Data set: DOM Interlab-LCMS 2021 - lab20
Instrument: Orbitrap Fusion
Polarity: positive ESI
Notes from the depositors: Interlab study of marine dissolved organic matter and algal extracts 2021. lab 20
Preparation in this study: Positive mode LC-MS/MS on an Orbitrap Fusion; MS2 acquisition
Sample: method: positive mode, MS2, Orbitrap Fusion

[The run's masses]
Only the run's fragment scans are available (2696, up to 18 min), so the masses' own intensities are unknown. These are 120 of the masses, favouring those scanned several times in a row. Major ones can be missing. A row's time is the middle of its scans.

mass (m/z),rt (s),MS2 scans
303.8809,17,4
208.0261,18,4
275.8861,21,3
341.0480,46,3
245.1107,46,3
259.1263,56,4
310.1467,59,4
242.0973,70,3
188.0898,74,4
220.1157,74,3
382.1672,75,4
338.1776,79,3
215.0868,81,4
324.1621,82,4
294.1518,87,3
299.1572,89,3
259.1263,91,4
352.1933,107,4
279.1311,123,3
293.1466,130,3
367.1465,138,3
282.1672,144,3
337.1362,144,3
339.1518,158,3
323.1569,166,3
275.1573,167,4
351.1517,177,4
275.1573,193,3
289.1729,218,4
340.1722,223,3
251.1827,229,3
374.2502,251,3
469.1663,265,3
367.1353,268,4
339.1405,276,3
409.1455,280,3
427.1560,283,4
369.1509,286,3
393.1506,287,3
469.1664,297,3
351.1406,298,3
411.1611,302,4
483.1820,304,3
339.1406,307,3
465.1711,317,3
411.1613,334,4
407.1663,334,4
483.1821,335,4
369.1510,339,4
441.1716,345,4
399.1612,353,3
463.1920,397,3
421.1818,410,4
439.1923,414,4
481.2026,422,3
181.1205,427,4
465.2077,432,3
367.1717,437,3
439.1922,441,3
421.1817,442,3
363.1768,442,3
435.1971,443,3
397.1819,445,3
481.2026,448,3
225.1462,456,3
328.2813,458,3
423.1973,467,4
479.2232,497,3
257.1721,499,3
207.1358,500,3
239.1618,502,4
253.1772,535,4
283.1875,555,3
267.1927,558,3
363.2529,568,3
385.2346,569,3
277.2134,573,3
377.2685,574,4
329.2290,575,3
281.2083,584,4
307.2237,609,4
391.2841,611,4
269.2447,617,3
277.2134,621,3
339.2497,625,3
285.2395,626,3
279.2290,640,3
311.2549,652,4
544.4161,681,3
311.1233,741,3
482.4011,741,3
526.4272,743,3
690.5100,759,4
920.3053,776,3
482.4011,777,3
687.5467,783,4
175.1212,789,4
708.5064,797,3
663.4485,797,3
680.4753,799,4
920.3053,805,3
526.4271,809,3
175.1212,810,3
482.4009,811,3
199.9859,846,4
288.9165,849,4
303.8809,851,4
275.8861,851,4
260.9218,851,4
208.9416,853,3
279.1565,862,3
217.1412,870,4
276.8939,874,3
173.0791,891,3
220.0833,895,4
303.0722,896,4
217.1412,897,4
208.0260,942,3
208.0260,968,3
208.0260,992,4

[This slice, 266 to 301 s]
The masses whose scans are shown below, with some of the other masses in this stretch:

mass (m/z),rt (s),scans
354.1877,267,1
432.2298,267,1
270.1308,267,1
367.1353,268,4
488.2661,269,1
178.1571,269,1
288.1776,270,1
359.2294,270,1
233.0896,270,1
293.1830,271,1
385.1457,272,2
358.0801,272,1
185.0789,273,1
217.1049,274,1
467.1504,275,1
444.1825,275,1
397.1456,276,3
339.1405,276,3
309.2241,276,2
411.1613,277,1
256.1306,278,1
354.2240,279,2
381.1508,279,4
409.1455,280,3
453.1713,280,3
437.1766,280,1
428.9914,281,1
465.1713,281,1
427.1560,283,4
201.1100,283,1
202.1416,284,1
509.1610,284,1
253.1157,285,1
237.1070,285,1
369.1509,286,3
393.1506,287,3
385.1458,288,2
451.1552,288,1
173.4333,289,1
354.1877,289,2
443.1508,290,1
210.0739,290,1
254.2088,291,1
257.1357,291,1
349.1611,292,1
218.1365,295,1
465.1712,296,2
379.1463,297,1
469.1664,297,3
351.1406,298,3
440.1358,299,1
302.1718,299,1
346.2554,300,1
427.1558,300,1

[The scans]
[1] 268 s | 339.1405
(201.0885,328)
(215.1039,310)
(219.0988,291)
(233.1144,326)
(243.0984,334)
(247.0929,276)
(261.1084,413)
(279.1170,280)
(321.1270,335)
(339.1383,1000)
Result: Likely formula C17H22O7 ([M+H]+, ion C17H23O7+).
Peaks:
201.0885: C13H13O2+
215.1039: C14H15O2+
219.0988: C13H15O3+
233.1144: C14H17O3+
243.0984: C15H15O3+
247.0929: C14H15O4+
261.1084: C15H17O4+
339.1383: C17H23O7+ precursor

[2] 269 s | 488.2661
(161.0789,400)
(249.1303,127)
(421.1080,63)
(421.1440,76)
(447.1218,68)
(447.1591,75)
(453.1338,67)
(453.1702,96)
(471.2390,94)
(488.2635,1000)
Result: Precursor loses NH3 to 471.2390. Small ions: 161.0789 C7H13O4+. Ranked ion formulas (unconfirmed): C20H42NO12+, score 0.20. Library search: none.

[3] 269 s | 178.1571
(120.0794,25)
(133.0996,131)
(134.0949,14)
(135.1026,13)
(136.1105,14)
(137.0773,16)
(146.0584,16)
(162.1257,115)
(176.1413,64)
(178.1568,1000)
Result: Likely formula C12H19N ([M+H]+, ion C12H20N+). Likely class: Benzene and substituted derivatives.
Peaks:
120.0794: C8H10N+
133.0996: C10H13+
134.0949: C9H12N+
136.1105: C9H14N+
162.1257: C11H16N+
178.1568: C12H20N+ precursor
Structure candidates for C12H19N [M+H]+, most likely first:
2,6-Diisopropylaniline, CC(C)c1cccc(C(C)C)c1N (30%)
something else (70%)

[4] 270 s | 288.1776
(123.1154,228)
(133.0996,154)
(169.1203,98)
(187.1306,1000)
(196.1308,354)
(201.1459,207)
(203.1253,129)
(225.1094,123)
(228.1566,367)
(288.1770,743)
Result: The ion is C14H26NO5+.
Peaks:
123.1154: C9H15+
133.0996: C10H13+
169.1203: C10H17O2+
187.1306: C10H19O3+
196.1308: C11H18NO2+
201.1459: C11H21O3+
203.1253: C10H19O4+
225.1094: C12H17O4+
228.1566: C12H22NO3+
288.1770: C14H26NO5+ precursor

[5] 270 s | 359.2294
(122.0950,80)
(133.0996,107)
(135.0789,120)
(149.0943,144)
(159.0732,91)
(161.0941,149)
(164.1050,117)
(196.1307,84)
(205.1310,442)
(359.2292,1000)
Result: Tentative composition C21H31N2O3+.
Peaks:
122.0950: C8H12N+
133.0996: C10H13+
135.0789: C9H11O+
149.0943: C10H13O+
161.0941: C11H13O+
164.1050: C10H14NO+
196.1307: C11H18NO2+
205.1310: C12H17N2O+
359.2292: C21H31N2O3+ precursor

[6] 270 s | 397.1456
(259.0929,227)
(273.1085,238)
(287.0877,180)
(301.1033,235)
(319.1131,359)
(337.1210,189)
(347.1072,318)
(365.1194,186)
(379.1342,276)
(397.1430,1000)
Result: Likely formula C19H24O9 ([M+H]+, ion C19H25O9+).
Peaks:
259.0929: C15H15O4+
273.1085: C16H17O4+
287.0877: C16H15O5+
301.1033: C17H17O5+
319.1131: C17H19O6+
365.1194: C18H21O8+
379.1342: C19H23O8+
397.1430: C19H25O9+ precursor

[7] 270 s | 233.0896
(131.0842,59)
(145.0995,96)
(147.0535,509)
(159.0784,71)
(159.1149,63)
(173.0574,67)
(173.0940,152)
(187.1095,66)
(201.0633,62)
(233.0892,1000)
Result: Likely formula C12H12N2O3 ([M+H]+, ion C12H13N2O3+).
Peaks:
131.0842: C10H11+
145.0995: C11H13+
147.0535: C8H7N2O+
159.0784: C11H11O+
173.0574: C11H9O2+
201.0633: C11H9N2O2+
233.0892: C12H13N2O3+ precursor

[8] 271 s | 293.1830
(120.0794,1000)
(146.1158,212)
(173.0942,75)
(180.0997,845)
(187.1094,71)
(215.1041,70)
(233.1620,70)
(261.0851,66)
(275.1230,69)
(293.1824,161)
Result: Likely formula C16H24N2O3 ([M+H]+, ion C16H25N2O3+). Likely class: Carboxylic acids and derivatives.
Peaks:
120.0794: C8H10N+
146.1158: C7H16NO2+
173.0942: C12H13O+
180.0997: C10H14NO2+
187.1094: C13H15O+
215.1041: C14H15O2+
233.1620: C14H21N2O+
293.1824: C16H25N2O3+ precursor

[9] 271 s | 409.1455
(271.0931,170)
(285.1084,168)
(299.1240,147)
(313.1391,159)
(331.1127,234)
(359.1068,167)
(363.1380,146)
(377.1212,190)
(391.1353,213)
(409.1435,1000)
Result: The ion is C20H25O9+.
Peaks:
271.0931: C16H15O4+
285.1084: C17H17O4+
299.1240: C18H19O4+
313.1391: C19H21O4+
331.1127: C18H19O6+
391.1353: C20H23O8+
409.1435: C20H25O9+ precursor

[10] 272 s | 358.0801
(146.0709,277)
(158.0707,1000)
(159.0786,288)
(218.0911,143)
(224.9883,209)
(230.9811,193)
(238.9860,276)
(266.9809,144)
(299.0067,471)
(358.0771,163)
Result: Reads as calcium adduct ion (CaC10H24NO8S+).

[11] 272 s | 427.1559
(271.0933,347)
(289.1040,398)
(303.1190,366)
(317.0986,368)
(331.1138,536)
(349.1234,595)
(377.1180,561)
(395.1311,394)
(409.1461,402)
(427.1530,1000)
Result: The ion is C20H27O10+.
Peaks:
289.1040: C16H17O5+
303.1190: C17H19O5+
317.0986: C17H17O6+
331.1138: C18H19O6+
349.1234: C18H21O7+
377.1180: C19H21O8+
427.1530: C20H27O10+ precursor

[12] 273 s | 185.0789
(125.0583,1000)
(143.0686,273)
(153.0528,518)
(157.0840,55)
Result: The ion is C9H13O4+.
Peaks:
125.0583: C7H9O2+
143.0686: C7H11O3+
153.0528: C8H9O3+
157.0840: C8H13O3+

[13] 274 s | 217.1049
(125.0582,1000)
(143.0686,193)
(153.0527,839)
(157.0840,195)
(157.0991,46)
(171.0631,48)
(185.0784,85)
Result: Likely formula C10H16O5 ([M+H]+, ion C10H17O5+).
Peaks:
125.0582: C7H9O2+
143.0686: C7H11O3+
153.0527: C8H9O3+
157.0840: C8H13O3+
171.0631: C8H11O4+
185.0784: C9H13O4+
Structure candidates for C10H16O5 [M+H]+, most likely first:
dimethyl 4-oxooctanedioate, COC(=O)CCCC(=O)CCC(=O)OC (6%)
dimethyl 3-acetylhexanedioate, COC(=O)CCC(CC(=O)OC)C(C)=O (4%)
something else (90%)

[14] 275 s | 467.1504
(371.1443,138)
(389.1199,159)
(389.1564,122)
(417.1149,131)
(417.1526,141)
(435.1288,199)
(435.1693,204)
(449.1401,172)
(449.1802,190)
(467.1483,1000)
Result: Likely formula C22H26O11 ([M+H]+, ion C22H27O11+).

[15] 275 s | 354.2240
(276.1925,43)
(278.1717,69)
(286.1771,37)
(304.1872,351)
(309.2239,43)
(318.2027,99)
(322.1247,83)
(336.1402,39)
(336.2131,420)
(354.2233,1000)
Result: The ion is C19H32NO5+.
Peaks:
276.1925: C17H26NO2+
278.1717: C16H24NO3+
286.1771: C18H24NO2+
304.1872: C18H26NO3+
318.2027: C19H28NO3+
336.2131: C19H30NO4+
354.2233: C19H32NO5+ precursor

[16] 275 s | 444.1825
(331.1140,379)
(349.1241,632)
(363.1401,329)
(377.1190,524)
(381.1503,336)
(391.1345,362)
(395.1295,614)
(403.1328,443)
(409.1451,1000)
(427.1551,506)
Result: The ion is C20H30NO10+.
Peaks:
331.1140: C18H19O6+
349.1241: C18H21O7+
363.1401: C19H23O7+
377.1190: C19H21O8+
381.1503: C19H25O8+
391.1345: C20H23O8+
395.1295: C19H23O9+
409.1451: C20H25O9+
427.1551: C20H27O10+

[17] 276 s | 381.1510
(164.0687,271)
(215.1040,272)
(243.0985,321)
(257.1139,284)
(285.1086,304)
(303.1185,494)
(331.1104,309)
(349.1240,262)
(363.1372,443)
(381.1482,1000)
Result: Likely formula C19H24O8 ([M+H]+, ion C19H25O8+).
Peaks:
215.1040: C14H15O2+
243.0985: C15H15O3+
257.1139: C16H17O3+
285.1086: C17H17O4+
303.1185: C17H19O5+
349.1240: C18H21O7+
381.1482: C19H25O8+ precursor

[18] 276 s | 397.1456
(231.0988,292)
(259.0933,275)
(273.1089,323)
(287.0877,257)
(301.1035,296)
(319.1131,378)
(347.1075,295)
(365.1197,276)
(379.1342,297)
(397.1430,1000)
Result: Likely formula C19H24O9 ([M+H]+, ion C19H25O9+).
Peaks:
231.0988: C14H15O3+
259.0933: C15H15O4+
273.1089: C16H17O4+
287.0877: C16H15O5+
301.1035: C17H17O5+
319.1131: C17H19O6+
347.1075: C18H19O7+
365.1197: C18H21O8+
379.1342: C19H23O8+
397.1430: C19H25O9+ precursor

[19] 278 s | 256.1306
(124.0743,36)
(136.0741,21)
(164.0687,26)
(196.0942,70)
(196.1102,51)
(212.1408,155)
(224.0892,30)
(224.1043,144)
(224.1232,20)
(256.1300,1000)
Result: The ion is C16H18NO2+.
Peaks:
124.0743: C7H10NO+
136.0741: C8H10NO+
164.0687: C9H10NO2+
196.1102: C14H14N+
212.1408: C15H18N+
224.1043: C15H14NO+
256.1300: C16H18NO2+ precursor

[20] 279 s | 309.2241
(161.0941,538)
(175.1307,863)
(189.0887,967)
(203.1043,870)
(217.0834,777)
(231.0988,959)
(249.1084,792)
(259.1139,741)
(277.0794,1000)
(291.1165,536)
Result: The ion is C15H33O6+. This scan alone may not settle the call. Much of the strong signal is not assigned to this ion.

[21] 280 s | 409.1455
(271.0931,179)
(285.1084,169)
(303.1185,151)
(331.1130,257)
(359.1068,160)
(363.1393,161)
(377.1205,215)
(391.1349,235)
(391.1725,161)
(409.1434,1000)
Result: The ion is C20H25O9+.
Peaks:
271.0931: C16H15O4+
285.1084: C17H17O4+
303.1185: C17H19O5+
331.1130: C18H19O6+
363.1393: C19H23O7+
391.1349: C20H23O8+
409.1434: C20H25O9+ precursor

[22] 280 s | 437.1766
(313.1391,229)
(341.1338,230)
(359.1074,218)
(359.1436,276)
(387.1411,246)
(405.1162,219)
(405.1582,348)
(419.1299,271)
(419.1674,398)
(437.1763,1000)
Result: Likely formula C22H28O9 ([M+H]+, ion C22H29O9+).
Peaks:
313.1391: C19H21O4+
341.1338: C20H21O5+
359.1074: C19H19O7+
359.1436: C20H23O6+
437.1763: C22H29O9+ precursor

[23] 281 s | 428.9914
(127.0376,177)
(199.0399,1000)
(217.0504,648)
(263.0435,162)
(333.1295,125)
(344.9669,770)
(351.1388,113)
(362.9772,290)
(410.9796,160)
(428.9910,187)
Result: Precursor loses H2O to 410.9796. Small ions: 127.0376 C6H7O3+. No formula scored well. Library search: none.

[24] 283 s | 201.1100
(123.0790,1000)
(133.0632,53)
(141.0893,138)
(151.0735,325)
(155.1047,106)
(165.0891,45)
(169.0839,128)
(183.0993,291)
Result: The ion is C10H17O4+.
Peaks:
123.0790: C8H11O+
133.0632: C9H9O+
141.0893: C8H13O2+
151.0735: C9H11O2+
155.1047: C9H15O2+
165.0891: C10H13O2+
169.0839: C9H13O3+
183.0993: C10H15O3+

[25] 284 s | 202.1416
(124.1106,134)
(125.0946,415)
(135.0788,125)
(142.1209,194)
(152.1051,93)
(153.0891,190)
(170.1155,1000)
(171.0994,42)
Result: Likely formula C10H19NO3 ([M+H]+, ion C10H20NO3+). Likely class: Fatty Acyls.
Peaks:
124.1106: C8H14N+
125.0946: C8H13O+
135.0788: C9H11O+
142.1209: C8H16NO+
152.1051: C9H14NO+
153.0891: C9H13O2+
170.1155: C9H16NO2+
171.0994: C9H15O3+
Structure candidates for C10H19NO3 [M+H]+, most likely first:
methyl 9-amino-9-oxononanoate, COC(=O)CCCCCCCC(N)=O (42%)
10-amino-10-oxodecanoic acid, NC(=O)CCCCCCCCC(=O)O (3%)
8-amino-3,6-dimethyl-8-oxooctanoic acid, CC(CCC(C)CC(=O)O)CC(N)=O (3%)
something else (52%)

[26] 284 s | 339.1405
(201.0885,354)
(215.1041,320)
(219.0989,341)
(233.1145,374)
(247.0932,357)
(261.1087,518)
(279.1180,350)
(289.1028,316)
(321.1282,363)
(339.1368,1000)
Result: No formula scored well. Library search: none.

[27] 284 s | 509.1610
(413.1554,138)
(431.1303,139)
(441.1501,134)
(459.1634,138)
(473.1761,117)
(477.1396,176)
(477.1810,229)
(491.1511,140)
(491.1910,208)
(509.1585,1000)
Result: No formula scored well. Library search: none.

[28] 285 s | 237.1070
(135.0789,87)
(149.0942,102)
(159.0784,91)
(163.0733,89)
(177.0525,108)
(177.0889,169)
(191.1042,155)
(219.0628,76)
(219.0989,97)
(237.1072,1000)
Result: Likely formula C11H18O4 ([M+Na]+, ion C11H18NaO4+). This ion alone may not settle the call.
Peaks:
135.0789: C9H11O+
149.0942: C10H13O+
159.0784: C11H11O+
163.0733: C10H11O2+
177.0889: C11H13O2+
237.1072: C11H18NaO4+ precursor

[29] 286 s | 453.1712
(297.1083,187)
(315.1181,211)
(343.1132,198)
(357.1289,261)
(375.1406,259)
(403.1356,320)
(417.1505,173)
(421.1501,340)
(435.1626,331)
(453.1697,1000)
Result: Likely formula C22H28O10 ([M+H]+, ion C22H29O10+).
Peaks:
315.1181: C18H19O5+
343.1132: C19H19O6+
357.1289: C20H21O6+
375.1406: C20H23O7+
417.1505: C22H25O8+
453.1697: C22H29O10+ precursor

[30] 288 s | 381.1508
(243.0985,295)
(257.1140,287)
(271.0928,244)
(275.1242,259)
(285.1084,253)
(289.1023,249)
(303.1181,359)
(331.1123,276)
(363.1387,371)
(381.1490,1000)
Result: Likely formula C19H24O8 ([M+H]+, ion C19H25O8+).
Peaks:
243.0985: C15H15O3+
257.1140: C16H17O3+
271.0928: C16H15O4+
275.1242: C16H19O4+
285.1084: C17H17O4+
363.1387: C19H23O7+
381.1490: C19H25O8+ precursor

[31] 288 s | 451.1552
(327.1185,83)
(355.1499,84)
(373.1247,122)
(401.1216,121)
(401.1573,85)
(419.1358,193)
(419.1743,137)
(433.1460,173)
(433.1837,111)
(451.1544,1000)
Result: The ion is C22H27O10+.

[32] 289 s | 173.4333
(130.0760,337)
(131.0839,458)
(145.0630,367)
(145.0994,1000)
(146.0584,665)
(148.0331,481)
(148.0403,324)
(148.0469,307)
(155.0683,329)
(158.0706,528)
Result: No formula scored well. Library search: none.

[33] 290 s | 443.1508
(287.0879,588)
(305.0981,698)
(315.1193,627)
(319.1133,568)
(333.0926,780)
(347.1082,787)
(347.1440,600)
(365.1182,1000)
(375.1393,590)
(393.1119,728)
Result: Tentative composition C20H27O11+.
Peaks:
305.0981: C16H17O6+
315.1193: C18H19O5+
319.1133: C17H19O6+
333.0926: C17H17O7+
347.1082: C18H19O7+
347.1440: C19H23O6+
365.1182: C18H21O8+

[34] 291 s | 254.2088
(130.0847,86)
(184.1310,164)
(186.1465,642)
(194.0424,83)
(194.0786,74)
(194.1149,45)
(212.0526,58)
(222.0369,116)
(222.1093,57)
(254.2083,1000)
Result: Tentative composition C15H28NO2+.
Peaks:
130.0847: C6H12NO2+
184.1310: C10H18NO2+
186.1465: C10H20NO2+
254.2083: C15H28NO2+ precursor

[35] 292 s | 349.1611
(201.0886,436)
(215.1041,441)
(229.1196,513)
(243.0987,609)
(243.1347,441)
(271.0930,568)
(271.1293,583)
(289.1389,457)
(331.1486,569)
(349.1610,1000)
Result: Likely formula C19H24O6 ([M+H]+, ion C19H25O6+).
Peaks:
201.0886: C13H13O2+
215.1041: C14H15O2+
229.1196: C15H17O2+
243.0987: C15H15O3+
243.1347: C16H19O2+
271.0930: C16H15O4+
271.1293: C17H19O3+
349.1610: C19H25O6+ precursor

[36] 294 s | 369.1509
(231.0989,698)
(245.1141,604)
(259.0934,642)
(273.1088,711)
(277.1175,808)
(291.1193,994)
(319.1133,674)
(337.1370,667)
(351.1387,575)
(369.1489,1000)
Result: Likely formula C18H24O8 ([M+H]+, ion C18H25O8+).
Peaks:
231.0989: C14H15O3+
245.1141: C15H17O3+
259.0934: C15H15O4+
273.1088: C16H17O4+
291.1193: C16H19O5+
319.1133: C17H19O6+
351.1387: C18H23O7+
369.1489: C18H25O8+ precursor

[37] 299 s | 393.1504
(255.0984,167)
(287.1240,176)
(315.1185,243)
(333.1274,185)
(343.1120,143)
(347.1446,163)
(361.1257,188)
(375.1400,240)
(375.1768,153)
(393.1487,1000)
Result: Likely formula C20H24O8 ([M+H]+, ion C20H25O8+).
Peaks:
255.0984: C16H15O3+
287.1240: C17H19O4+
315.1185: C18H19O5+
347.1446: C19H23O6+
375.1400: C20H23O7+
393.1487: C20H25O8+ precursor

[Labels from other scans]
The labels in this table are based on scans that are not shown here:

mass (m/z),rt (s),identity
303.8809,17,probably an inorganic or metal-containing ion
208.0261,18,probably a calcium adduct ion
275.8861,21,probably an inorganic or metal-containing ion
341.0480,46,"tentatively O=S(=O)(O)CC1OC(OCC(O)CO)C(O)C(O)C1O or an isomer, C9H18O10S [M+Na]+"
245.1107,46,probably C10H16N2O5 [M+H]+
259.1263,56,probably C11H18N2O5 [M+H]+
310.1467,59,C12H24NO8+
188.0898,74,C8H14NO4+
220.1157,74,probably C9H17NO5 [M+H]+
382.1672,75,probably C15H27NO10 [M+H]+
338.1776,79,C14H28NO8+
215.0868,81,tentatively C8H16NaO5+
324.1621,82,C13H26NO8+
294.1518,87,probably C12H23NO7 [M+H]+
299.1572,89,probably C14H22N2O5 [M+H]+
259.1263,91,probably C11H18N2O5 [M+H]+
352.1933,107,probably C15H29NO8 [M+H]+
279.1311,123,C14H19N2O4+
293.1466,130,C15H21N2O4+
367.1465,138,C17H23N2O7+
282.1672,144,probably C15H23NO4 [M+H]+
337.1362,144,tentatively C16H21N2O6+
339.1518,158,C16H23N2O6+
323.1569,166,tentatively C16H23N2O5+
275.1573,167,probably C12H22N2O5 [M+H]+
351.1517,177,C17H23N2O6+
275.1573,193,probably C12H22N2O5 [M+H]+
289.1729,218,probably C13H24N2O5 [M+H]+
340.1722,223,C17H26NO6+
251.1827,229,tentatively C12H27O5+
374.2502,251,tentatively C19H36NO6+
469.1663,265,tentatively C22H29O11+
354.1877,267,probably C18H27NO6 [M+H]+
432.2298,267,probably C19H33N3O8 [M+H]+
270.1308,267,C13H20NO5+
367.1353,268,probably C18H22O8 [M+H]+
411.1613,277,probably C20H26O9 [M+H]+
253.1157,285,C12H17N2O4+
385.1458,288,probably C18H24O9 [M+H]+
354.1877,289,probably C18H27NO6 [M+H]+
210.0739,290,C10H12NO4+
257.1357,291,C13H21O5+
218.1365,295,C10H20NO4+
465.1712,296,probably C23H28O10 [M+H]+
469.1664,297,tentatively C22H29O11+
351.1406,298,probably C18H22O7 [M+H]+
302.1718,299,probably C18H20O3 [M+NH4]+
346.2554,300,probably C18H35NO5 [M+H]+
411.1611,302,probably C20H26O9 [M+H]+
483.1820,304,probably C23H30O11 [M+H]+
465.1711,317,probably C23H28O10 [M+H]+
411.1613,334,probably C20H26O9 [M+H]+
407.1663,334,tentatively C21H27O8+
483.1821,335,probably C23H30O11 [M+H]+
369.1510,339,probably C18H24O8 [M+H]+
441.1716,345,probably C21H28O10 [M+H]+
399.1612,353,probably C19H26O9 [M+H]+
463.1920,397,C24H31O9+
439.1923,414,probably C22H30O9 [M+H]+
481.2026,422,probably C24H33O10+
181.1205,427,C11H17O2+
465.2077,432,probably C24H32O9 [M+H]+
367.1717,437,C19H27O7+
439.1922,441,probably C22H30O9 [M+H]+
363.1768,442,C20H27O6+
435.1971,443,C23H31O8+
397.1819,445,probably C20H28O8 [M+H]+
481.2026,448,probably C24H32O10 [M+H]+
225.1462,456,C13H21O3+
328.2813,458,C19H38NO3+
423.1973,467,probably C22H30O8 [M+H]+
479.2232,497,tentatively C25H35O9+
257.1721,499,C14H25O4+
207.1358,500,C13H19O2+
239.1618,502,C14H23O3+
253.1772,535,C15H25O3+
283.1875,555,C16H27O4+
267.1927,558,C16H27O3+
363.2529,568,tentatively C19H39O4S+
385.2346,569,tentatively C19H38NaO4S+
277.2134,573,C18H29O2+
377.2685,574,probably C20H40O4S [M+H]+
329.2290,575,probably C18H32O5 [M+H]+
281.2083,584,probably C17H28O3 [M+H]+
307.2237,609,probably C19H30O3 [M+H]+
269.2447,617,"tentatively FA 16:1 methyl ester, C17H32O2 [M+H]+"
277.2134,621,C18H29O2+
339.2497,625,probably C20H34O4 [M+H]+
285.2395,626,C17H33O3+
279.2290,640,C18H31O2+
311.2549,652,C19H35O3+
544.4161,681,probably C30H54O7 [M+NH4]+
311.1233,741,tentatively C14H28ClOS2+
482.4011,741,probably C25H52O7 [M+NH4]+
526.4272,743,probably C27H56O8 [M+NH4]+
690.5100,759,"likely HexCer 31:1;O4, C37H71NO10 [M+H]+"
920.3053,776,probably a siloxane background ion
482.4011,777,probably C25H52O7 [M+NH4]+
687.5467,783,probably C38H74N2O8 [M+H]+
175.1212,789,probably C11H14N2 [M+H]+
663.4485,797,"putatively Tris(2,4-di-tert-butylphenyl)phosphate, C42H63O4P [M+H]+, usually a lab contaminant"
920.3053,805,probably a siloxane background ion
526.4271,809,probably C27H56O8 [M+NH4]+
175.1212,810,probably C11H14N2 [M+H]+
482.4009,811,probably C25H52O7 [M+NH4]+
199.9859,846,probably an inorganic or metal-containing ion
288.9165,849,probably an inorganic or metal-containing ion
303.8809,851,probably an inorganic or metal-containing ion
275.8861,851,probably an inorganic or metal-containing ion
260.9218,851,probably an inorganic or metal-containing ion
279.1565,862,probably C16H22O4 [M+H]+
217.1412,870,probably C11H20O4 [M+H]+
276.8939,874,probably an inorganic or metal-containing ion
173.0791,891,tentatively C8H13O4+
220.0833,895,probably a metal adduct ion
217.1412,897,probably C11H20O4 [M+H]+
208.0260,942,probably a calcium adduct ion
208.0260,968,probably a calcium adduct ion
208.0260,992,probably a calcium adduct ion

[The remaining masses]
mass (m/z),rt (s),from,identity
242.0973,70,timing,probably [M+Na]+ of the molecule that gives 220.1157 (C9H17NO5)
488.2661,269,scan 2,no label
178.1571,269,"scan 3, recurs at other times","probably C12H19N [M+H]+ (perhaps background, or a peak's tail)"
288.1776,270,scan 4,C14H26NO5+
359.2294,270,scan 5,tentatively C21H31N2O3+
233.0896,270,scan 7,probably C12H12N2O3 [M+H]+
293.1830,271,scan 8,probably C16H24N2O3 [M+H]+
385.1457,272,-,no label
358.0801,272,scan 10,probably a calcium adduct ion
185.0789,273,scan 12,C9H13O4+
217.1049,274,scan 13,probably C10H16O5 [M+H]+
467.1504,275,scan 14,probably C22H26O11 [M+H]+
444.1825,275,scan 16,C20H30NO10+
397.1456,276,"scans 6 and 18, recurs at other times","probably C19H24O9 [M+H]+ (perhaps background, or a peak's tail)"
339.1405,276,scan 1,probably C17H22O7 [M+H]+
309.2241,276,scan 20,probably C15H33O6+ (the spectrum may be mixed)
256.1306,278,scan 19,C16H18NO2+
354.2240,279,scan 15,C19H32NO5+
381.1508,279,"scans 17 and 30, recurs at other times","probably C19H24O8 [M+H]+ (perhaps background, or a peak's tail)"
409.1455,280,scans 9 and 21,C20H25O9+
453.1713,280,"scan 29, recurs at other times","probably C22H28O10 [M+H]+ (perhaps background, or a peak's tail)"
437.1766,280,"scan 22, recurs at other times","probably C22H28O9 [M+H]+ (perhaps background, or a peak's tail)"
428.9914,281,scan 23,no label
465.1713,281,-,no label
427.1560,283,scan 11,C20H27O10+
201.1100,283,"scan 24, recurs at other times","C10H17O4+ (perhaps background, or a peak's tail)"
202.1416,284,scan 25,probably C10H19NO3 [M+H]+
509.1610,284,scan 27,no label
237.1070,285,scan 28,probably C11H18O4 [M+Na]+
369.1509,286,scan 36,probably C18H24O8 [M+H]+
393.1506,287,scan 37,probably C20H24O8 [M+H]+
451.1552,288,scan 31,probably C22H27O10+
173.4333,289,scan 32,no label
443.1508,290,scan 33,tentatively C20H27O11+
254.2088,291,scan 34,tentatively C15H28NO2+
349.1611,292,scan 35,probably C19H24O6 [M+H]+
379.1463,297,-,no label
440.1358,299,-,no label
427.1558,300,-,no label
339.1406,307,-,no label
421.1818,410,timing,probably [M+H-H2O]+ of the molecule that gives 439.1923 (C22H30O9)
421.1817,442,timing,probably [M+H-H2O]+ of the molecule that gives 439.1922 (C22H30O9)
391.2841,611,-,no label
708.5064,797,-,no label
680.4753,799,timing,"probably [M+NH4]+ of the molecule that gives 663.4485 (putatively Tris(2,4-di-tert-butylphenyl)phosphate), usually a lab contaminant"
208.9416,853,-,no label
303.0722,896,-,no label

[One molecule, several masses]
- At 74 s, 2 masses probably come from one molecule, C9H17NO5: 220.1157 [M+H]+ and 242.0973 [M+Na]+.
- At 414 s, 2 masses probably come from one molecule, C22H30O9: 439.1923 [M+H]+ and 421.1818 [M+H-H2O]+.
- At 441 s, 2 masses probably come from one molecule, C22H30O9: 439.1922 [M+H]+ and 421.1817 [M+H-H2O]+.
- At 797 s, 2 masses probably come from one molecule, putatively Tris(2,4-di-tert-butylphenyl)phosphate (C42H63O4P), usually a lab contaminant: 663.4485 [M+H]+ and 680.4753 [M+NH4]+.